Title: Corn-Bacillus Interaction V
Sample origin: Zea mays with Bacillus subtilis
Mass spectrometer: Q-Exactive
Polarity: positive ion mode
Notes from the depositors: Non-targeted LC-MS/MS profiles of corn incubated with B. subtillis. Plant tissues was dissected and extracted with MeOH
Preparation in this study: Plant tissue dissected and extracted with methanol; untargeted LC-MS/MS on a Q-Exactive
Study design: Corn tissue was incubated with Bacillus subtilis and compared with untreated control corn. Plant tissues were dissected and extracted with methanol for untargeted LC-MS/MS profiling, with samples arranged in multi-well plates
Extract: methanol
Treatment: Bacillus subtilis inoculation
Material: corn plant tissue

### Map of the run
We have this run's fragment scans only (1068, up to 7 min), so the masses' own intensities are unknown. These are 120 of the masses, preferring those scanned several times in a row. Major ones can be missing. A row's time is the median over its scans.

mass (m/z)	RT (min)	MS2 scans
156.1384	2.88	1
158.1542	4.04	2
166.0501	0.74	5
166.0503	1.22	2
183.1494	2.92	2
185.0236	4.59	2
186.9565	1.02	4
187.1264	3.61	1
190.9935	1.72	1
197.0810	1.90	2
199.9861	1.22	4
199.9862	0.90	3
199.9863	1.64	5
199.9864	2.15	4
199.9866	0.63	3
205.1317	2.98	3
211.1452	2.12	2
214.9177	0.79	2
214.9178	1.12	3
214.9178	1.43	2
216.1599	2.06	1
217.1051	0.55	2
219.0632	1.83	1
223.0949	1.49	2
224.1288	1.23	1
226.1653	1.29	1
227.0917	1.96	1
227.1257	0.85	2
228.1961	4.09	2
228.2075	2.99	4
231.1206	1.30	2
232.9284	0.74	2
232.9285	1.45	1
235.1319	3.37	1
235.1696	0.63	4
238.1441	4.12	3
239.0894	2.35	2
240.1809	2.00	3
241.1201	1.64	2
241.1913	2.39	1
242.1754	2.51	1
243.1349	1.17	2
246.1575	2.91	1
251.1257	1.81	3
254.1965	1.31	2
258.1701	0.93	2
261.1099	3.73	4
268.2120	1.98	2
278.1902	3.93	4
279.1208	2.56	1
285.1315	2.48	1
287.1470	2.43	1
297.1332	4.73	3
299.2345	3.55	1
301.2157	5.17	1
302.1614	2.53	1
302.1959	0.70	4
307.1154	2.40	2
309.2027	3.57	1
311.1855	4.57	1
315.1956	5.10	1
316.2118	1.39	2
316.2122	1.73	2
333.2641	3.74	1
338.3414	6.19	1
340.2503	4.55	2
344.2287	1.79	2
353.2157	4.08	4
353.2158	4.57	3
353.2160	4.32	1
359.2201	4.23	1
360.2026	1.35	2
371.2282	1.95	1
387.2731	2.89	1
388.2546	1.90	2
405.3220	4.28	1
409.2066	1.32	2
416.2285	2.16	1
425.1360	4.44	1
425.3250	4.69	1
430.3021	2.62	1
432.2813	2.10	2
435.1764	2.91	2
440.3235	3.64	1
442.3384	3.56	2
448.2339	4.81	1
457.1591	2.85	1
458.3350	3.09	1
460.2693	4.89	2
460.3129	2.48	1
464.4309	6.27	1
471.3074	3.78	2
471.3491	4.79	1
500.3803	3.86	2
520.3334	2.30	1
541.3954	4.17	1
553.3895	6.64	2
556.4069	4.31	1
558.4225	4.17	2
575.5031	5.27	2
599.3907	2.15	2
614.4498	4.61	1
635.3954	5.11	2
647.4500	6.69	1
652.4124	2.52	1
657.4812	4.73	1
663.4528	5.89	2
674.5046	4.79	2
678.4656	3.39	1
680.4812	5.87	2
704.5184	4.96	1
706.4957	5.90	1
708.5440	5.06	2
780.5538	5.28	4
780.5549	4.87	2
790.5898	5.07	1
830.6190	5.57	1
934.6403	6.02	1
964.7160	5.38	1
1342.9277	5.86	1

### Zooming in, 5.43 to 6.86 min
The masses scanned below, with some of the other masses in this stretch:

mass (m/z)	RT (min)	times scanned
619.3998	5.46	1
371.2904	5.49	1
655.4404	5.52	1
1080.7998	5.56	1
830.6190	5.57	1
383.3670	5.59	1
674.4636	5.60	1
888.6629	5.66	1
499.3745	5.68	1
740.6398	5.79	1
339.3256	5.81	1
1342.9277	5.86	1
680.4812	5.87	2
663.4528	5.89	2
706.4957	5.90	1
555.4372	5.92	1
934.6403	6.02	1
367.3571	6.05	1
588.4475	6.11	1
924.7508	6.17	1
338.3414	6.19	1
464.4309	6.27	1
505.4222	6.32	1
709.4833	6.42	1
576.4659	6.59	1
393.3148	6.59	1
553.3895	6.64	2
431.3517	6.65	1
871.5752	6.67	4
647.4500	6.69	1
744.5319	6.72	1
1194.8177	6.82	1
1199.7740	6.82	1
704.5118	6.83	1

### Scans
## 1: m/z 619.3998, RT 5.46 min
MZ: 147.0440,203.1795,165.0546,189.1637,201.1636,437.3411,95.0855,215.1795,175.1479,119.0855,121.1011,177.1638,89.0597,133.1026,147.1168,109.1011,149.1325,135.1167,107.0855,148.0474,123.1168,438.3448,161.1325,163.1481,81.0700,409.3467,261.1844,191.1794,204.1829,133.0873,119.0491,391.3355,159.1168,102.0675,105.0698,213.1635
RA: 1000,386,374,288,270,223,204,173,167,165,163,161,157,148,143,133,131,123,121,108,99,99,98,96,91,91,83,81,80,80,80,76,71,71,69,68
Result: Assigned product ions: 203.1795 C15H23+, 165.0546 C9H9O3+, 147.0440 C9H7O2+. Tentatively 3-O-cis-Coumaroylmaslinic acid, CC1(C)CCC2(C(=O)O)CCC3(C)C(=CCC4C5(C)CC(O)C(OC(=O)C=Cc6ccc(O)cc6)C(C)(C)C5CCC43C)C2C1 or a related isomer (C39H54O6, [M+H]+). Confidence 0.52.
Candidates for C39H54O6 [M+H]+, with the chance of each: 3-O-cis-Coumaroylmaslinic acid, CC1(C)CCC2(C(=O)O)CCC3(C)C(=CCC4C5(C)CC(O)C(OC(=O)C=Cc6ccc(O)cc6)C(C)(C)C5CCC43C)C2C1 17%; CC1CCC2(C(=O)O)CCC3(C)C(=CCC4C5(C)CC(O)C(OC(=O)C=Cc6ccc(O)cc6)C(C)(C)C5CCC43C)C2C1C 9%; none of these 74%

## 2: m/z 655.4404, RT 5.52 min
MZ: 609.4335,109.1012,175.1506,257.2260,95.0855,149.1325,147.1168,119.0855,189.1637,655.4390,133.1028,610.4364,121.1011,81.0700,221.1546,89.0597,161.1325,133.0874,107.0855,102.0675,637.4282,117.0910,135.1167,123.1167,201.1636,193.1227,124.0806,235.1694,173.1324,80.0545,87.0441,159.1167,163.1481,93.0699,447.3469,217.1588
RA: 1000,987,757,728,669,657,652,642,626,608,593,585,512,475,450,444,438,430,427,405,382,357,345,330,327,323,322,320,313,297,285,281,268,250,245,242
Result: Mass differences fit H2O to 637.4282, CH2O2 to 609.4335. Small ions: 149.1325 C11H17+, 147.1168 C11H15+, 119.0855 C9H11+, 109.1012 C8H13+, 95.0855 C7H11+.

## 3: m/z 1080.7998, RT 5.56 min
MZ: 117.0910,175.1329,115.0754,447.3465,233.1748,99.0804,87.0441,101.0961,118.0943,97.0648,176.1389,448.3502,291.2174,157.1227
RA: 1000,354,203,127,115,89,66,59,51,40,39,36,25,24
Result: Peaks explained: 447.3465 C28H47O4+, 175.1329 C9H19O3+, 117.0910 C6H13O2+, 115.0754 C6H11O2+. [M+NH4]+ of C54H110O19; best candidate, uncertain: CC(O)COC(C)COC(C)COC(C)COC(C)COC(C)COC(C)COC(C)COC(C)COC(C)COC(C)COC(C)COC(C)COC(C)COC(C)COC(C)COC(C)COC(C)CO. Confidence 0.63. Class: Organooxygen compounds.
Candidates for C54H110O19 [M+NH4]+, with the chance of each: CC(O)COC(C)COC(C)COC(C)COC(C)COC(C)COC(C)COC(C)COC(C)COC(C)COC(C)COC(C)COC(C)COC(C)COC(C)COC(C)COC(C)COC(C)CO 63%; none of these 37%

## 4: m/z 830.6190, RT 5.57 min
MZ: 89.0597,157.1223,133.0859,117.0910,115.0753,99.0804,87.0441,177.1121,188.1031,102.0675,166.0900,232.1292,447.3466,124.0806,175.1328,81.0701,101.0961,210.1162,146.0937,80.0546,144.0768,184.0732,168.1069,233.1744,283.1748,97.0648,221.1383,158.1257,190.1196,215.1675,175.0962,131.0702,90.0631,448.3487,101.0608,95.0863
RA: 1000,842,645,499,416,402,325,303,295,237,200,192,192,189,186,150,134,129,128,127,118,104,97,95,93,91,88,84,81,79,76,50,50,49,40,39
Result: Small ions: 157.1223 C9H17O2+, 133.0859 C6H13O3+, 117.0910 C6H13O2+, 115.0753 C6H11O2+, 89.0597 C4H9O2+.

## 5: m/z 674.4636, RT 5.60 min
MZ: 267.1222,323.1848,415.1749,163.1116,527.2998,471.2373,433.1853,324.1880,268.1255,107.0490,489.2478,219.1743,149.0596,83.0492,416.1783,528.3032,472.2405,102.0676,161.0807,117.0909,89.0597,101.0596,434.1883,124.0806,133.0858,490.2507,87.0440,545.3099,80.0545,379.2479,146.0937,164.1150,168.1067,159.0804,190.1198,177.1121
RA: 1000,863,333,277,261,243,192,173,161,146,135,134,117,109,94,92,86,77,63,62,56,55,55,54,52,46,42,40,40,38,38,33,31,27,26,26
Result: Fragments: 323.1848 C18H27O5+, 267.1222 C14H19O5+, 163.1116 C11H15O+. Likely CC(C)(C)c1cc(CCC(=O)OCC(CO)(CO)COC(=O)CCc2cc(C(C)(C)C)c(O)c(C(C)(C)C)c2)cc(C(C)(C)C)c1O (C39H60O8, [M+NH4]+). Confidence 0.75. Class: Benzene and substituted derivatives.
Candidates for C39H60O8 [M+NH4]+, with the chance of each: CC(C)(C)c1cc(CCC(=O)OCC(CO)(CO)COC(=O)CCc2cc(C(C)(C)C)c(O)c(C(C)(C)C)c2)cc(C(C)(C)C)c1O 75%; none of these 25%

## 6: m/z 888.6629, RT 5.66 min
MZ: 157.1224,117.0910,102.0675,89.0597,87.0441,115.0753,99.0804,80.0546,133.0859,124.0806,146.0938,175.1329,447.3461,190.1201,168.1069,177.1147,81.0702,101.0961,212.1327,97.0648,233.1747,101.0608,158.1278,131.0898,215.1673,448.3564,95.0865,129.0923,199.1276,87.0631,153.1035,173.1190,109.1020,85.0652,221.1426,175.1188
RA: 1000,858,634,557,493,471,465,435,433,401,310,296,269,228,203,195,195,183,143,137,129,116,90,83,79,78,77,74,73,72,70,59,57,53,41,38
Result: Tentative composition C45H94NO15+. Another ion of the same compound would help confirm this. Confidence 0.60.

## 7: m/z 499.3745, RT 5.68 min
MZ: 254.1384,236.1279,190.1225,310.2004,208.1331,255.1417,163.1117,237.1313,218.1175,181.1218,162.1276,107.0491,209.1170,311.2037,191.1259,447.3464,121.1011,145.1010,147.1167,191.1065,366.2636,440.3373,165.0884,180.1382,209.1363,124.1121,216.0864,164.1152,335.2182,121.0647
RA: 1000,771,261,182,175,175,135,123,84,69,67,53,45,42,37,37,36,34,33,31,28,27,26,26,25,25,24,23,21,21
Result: Fragments: 254.1384 C13H20NO4+, 236.1279 C13H18NO3+, 190.1225 C12H16NO+. Tentative composition C27H51N2O6+. Confidence 0.61.

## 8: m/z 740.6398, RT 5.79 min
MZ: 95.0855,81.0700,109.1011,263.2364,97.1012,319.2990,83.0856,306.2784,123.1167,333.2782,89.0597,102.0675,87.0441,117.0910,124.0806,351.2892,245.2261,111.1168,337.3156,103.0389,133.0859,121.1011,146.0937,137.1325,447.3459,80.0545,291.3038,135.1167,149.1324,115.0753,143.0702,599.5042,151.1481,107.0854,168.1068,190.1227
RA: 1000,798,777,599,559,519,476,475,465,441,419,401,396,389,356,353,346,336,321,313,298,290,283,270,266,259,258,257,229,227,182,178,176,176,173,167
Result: Peaks explained: 263.2364 C18H31O+, 109.1011 C8H13+, 95.0855 C7H11+, 81.0700 C6H9+. Tentative composition C44H86NO7+. Confidence 0.63.

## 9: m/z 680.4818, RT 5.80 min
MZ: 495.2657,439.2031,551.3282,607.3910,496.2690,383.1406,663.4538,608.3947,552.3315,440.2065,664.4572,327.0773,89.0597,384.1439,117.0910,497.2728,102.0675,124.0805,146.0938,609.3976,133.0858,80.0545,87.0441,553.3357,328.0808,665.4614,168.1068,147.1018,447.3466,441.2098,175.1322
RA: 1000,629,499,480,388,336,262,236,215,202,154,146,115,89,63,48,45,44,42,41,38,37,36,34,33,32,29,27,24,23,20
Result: Mass differences fit NH3 to 663.4538. Likely Tris(2,4-di-tert-butylphenyl)phosphate, CC(C)(C)c1ccc(OP(=O)(Oc2ccc(C(C)(C)C)cc2C(C)(C)C)Oc2ccc(C(C)(C)C)cc2C(C)(C)C)c(C(C)(C)C)c1 (C42H63O4P, [M+NH4]+). Confidence 0.84. Class: Organic phosphoric acids and derivatives.
Candidates for C42H63O4P [M+NH4]+, with the chance of each: Tris(2,4-di-tert-butylphenyl)phosphate, CC(C)(C)c1ccc(OP(=O)(Oc2ccc(C(C)(C)C)cc2C(C)(C)C)Oc2ccc(C(C)(C)C)cc2C(C)(C)C)c(C(C)(C)C)c1 84%; none of these 16%

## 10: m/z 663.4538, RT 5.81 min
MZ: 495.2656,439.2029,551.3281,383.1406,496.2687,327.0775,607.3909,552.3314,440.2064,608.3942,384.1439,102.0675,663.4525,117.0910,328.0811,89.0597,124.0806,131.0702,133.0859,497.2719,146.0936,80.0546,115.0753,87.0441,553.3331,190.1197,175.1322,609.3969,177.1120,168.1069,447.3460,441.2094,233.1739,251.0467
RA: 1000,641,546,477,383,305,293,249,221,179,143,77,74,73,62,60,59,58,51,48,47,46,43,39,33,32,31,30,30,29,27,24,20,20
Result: Elutes with scan 9, and the two masses fit one molecule, C42H63O4P, as [M+NH4]+ there and [M+H]+ here. Fragments: 551.3281 C34H48O4P+, 495.2656 C30H40O4P+, 439.2029 C26H32O4P+, 383.1406 C22H24O4P+. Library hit: Tris(2,4-di-tert-butylphenyl)phosphate; C42H63O4P; [M+H]+; CC(C)(C)c1ccc(OP(=O)(Oc2ccc(C(C)(C)C)cc2C(C)(C)C)Oc2ccc(C(C)(C)C)cc2C(C)(C)C)c(C(C)(C)C)c1. No standard was run, so an isomer is possible. Belongs to Organic acids and derivatives / Organic phosphoric acids and derivatives.

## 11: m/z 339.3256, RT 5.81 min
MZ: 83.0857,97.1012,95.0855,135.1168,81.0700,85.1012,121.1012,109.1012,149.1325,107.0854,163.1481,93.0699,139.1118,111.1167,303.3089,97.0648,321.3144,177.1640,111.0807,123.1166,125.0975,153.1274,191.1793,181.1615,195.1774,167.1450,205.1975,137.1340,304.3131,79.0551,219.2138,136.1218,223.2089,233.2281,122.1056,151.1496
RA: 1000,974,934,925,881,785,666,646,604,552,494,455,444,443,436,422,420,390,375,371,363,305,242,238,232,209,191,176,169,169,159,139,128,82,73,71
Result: Mass differences fit H2O to 321.3144. Fragments: 135.1168 C10H15+, 97.1012 C7H13+, 95.0855 C7H11+, 83.0857 C6H11+. Tentatively the lipid FA 18:1 ester of butanol (C22H42O2, [M+H]+). Confidence 0.64.

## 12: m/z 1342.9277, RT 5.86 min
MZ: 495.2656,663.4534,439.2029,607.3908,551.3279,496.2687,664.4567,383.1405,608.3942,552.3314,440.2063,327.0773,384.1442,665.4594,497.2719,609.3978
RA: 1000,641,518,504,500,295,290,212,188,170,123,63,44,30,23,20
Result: Elutes with scan 9, and the two masses fit one molecule, C42H63O4P, as [M+NH4]+ there and [2M+NH4]+ here. So this ion is probably C84H130NO8P2+.

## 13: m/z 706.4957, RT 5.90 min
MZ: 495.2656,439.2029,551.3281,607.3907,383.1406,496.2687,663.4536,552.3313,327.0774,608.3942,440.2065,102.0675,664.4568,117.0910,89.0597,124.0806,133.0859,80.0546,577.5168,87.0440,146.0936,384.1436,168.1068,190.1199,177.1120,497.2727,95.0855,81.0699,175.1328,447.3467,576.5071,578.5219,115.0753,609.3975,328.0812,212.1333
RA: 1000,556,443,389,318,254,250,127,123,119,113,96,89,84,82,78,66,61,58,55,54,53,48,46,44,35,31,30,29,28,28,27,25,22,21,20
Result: Small ions: 133.0859 C6H13O3+, 117.0910 C6H13O2+, 89.0597 C4H9O2+, 87.0440 C4H7O2+. Formula candidates: C37H74NO7P2+, score 0.13.

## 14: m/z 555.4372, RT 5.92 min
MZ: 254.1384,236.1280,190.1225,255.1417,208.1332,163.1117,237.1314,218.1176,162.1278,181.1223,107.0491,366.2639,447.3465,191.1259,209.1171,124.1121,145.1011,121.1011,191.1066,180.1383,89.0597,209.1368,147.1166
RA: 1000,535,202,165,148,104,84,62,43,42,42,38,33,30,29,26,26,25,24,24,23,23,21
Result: Fragments: 254.1384 C13H20NO4+, 236.1280 C13H18NO3+, 208.1332 C12H18NO2+, 190.1225 C12H16NO+. Tentative composition C31H59N2O6+. Confidence 0.57.

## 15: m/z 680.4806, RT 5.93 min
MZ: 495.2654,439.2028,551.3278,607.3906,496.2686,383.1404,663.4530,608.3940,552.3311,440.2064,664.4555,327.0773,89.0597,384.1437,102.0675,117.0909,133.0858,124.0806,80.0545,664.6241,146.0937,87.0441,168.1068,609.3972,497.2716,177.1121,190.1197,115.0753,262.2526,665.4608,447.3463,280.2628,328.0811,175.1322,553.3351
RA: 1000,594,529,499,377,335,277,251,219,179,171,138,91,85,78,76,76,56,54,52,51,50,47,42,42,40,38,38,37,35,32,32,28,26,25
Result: Mass differences fit NH3 to 663.4530. Assigned product ions: 663.4530 C42H64O4P+, 607.3906 C38H56O4P+, 551.3278 C34H48O4P+, 495.2654 C30H40O4P+, 439.2028 C26H32O4P+, 383.1404 C22H24O4P+. Likely Tris(2,4-di-tert-butylphenyl)phosphate, CC(C)(C)c1ccc(OP(=O)(Oc2ccc(C(C)(C)C)cc2C(C)(C)C)Oc2ccc(C(C)(C)C)cc2C(C)(C)C)c(C(C)(C)C)c1 (C42H63O4P, [M+NH4]+). Confidence 0.83. Class: Organic phosphoric acids and derivatives.
Candidates for C42H63O4P [M+NH4]+, with the chance of each: Tris(2,4-di-tert-butylphenyl)phosphate, CC(C)(C)c1ccc(OP(=O)(Oc2ccc(C(C)(C)C)cc2C(C)(C)C)Oc2ccc(C(C)(C)C)cc2C(C)(C)C)c(C(C)(C)C)c1 83%; none of these 17%

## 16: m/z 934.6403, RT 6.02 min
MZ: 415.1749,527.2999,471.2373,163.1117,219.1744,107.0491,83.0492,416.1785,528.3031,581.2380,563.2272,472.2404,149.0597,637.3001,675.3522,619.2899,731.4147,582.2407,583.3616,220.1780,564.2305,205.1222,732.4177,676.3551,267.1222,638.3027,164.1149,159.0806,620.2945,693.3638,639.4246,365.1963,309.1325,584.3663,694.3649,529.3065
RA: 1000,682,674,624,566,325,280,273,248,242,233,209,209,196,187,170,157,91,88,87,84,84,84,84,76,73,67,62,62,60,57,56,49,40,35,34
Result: Peaks explained: 527.2999 C31H43O7+, 415.1749 C23H27O7+. Likely CC(C)(C)c1cc(CCC(=O)OCC(CO)(COC(=O)CCc2cc(C(C)(C)C)c(O)c(C(C)(C)C)c2)COC(=O)CCc2cc(C(C)(C)C)c(O)c(C(C)(C)C)c2)cc(C(C)(C)C)c1O (C56H84O10, [M+NH4]+). Confidence 0.75.
Candidates for C56H84O10 [M+NH4]+, with the chance of each: CC(C)(C)c1cc(CCC(=O)OCC(CO)(COC(=O)CCc2cc(C(C)(C)C)c(O)c(C(C)(C)C)c2)COC(=O)CCc2cc(C(C)(C)C)c(O)c(C(C)(C)C)c2)cc(C(C)(C)C)c1O 75%; none of these 25%

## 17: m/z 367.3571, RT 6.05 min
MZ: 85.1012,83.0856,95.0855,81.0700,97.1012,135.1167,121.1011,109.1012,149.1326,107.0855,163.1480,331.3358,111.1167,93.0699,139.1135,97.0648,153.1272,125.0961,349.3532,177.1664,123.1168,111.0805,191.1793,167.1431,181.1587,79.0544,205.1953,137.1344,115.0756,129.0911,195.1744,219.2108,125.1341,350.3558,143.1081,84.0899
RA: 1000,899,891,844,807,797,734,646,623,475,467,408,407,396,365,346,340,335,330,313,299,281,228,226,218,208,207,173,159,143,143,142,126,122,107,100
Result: Mass differences fit 2 H2O to 331.3358. Fragment formulas: 95.0855 C7H11+, 85.1012 C6H13+, 83.0856 C6H11+, 81.0700 C6H9+. Tentatively the lipid FA 24:1 (C24H46O2, [M+H]+). Confidence 0.54.

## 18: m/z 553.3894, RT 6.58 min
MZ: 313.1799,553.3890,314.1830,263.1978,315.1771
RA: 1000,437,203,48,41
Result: Peaks explained: 313.1799 C15H30NaO3S+, 263.1978 C15H28NaO2+. C30H58NaO5S+; most likely C30H58O5S as [M+Na]+. No structure assigned. Confidence 0.71.
Candidates for C30H58O5S [M+Na]+, with the chance of each: Didodecyl 3,3'-sulphinylbispropionate, CCCCCCCCCCCCOC(=O)CC[S+]([O-])CCC(=O)OCCCCCCCCCCCC 37%; none of these 63%

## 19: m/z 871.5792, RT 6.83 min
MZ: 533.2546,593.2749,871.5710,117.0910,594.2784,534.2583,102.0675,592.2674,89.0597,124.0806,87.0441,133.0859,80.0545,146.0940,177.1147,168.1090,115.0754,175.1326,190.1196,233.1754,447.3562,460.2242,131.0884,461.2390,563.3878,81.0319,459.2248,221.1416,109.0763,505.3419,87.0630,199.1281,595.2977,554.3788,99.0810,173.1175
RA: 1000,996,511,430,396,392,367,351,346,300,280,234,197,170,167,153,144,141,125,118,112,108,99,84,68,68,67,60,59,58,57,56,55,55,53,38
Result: Small ions: 133.0859 C6H13O3+, 117.0910 C6H13O2+, 115.0754 C6H11O2+, 89.0597 C4H9O2+, 87.0441 C4H7O2+.

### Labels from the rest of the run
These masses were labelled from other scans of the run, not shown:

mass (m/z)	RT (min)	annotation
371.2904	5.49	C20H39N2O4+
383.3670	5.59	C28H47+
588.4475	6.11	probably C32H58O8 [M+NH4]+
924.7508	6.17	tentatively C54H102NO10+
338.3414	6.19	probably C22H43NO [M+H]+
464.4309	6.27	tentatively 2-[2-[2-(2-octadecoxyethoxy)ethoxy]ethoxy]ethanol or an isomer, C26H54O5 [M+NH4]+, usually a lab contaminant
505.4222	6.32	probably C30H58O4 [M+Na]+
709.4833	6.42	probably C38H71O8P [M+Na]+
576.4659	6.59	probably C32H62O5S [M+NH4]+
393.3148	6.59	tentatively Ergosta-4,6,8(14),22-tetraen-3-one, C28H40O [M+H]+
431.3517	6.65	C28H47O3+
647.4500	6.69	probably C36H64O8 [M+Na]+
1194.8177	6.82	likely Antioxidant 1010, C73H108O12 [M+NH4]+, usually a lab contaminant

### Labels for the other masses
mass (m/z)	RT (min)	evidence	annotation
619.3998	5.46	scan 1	tentatively 3-O-cis-Coumaroylmaslinic acid or an isomer, C39H54O6 [M+H]+
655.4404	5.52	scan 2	unlabelled
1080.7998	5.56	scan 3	tentatively CC(O)COC(C)COC(C)COC(C)COC(C)COC(C)COC(C)COC(C)COC(C)COC(C)COC(C)COC(C)COC(C)COC(C)COC(C)COC(C)COC(C)COC(C)CO, C54H110O19 [M+NH4]+, usually a lab contaminant
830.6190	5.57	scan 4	unlabelled
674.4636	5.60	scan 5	likely CC(C)(C)c1cc(CCC(=O)OCC(CO)(CO)COC(=O)CCc2cc(C(C)(C)C)c(O)c(C(C)(C)C)c2)cc(C(C)(C)C)c1O, C39H60O8 [M+NH4]+, usually a lab contaminant
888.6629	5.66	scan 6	tentatively C45H94NO15+
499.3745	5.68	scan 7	tentatively C27H51N2O6+
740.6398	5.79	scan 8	tentatively C44H86NO7+
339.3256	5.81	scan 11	tentatively FA 18:1 ester of butanol, C22H42O2 [M+H]+
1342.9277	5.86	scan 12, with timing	probably [2M+NH4]+ of the molecule that gives 663.4528 (putatively Tris(2,4-di-tert-butylphenyl)phosphate), usually a lab contaminant
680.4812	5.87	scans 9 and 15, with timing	probably [M+NH4]+ of the molecule that gives 663.4528 (putatively Tris(2,4-di-tert-butylphenyl)phosphate), usually a lab contaminant
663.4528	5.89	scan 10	putatively Tris(2,4-di-tert-butylphenyl)phosphate, C42H63O4P [M+H]+, usually a lab contaminant
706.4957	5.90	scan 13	unlabelled
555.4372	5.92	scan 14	tentatively C31H59N2O6+
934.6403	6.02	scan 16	likely CC(C)(C)c1cc(CCC(=O)OCC(CO)(COC(=O)CCc2cc(C(C)(C)C)c(O)c(C(C)(C)C)c2)COC(=O)CCc2cc(C(C)(C)C)c(O)c(C(C)(C)C)c2)cc(C(C)(C)C)c1O, C56H84O10 [M+NH4]+, usually a lab contaminant
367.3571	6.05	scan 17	tentatively FA 24:1, C24H46O2 [M+H]+
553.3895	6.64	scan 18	probably C30H58O5S [M+Na]+
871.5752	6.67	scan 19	unlabelled
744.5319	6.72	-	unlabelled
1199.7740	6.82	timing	probably [M+Na]+ of the molecule that gives 1194.8177 (likely Antioxidant 1010), usually a lab contaminant
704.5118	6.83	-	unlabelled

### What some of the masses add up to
- At 5.89 min, 3 masses probably come from one molecule, putatively Tris(2,4-di-tert-butylphenyl)phosphate (C42H63O4P), usually a lab contaminant: 663.4528 [M+H]+, 680.4812 [M+NH4]+ and 1342.9277 [2M+NH4]+.
- At 6.82 min, 2 masses probably come from one molecule, likely Antioxidant 1010 (C73H108O12), usually a lab contaminant: 1194.8177 [M+NH4]+ and 1199.7740 [M+Na]+.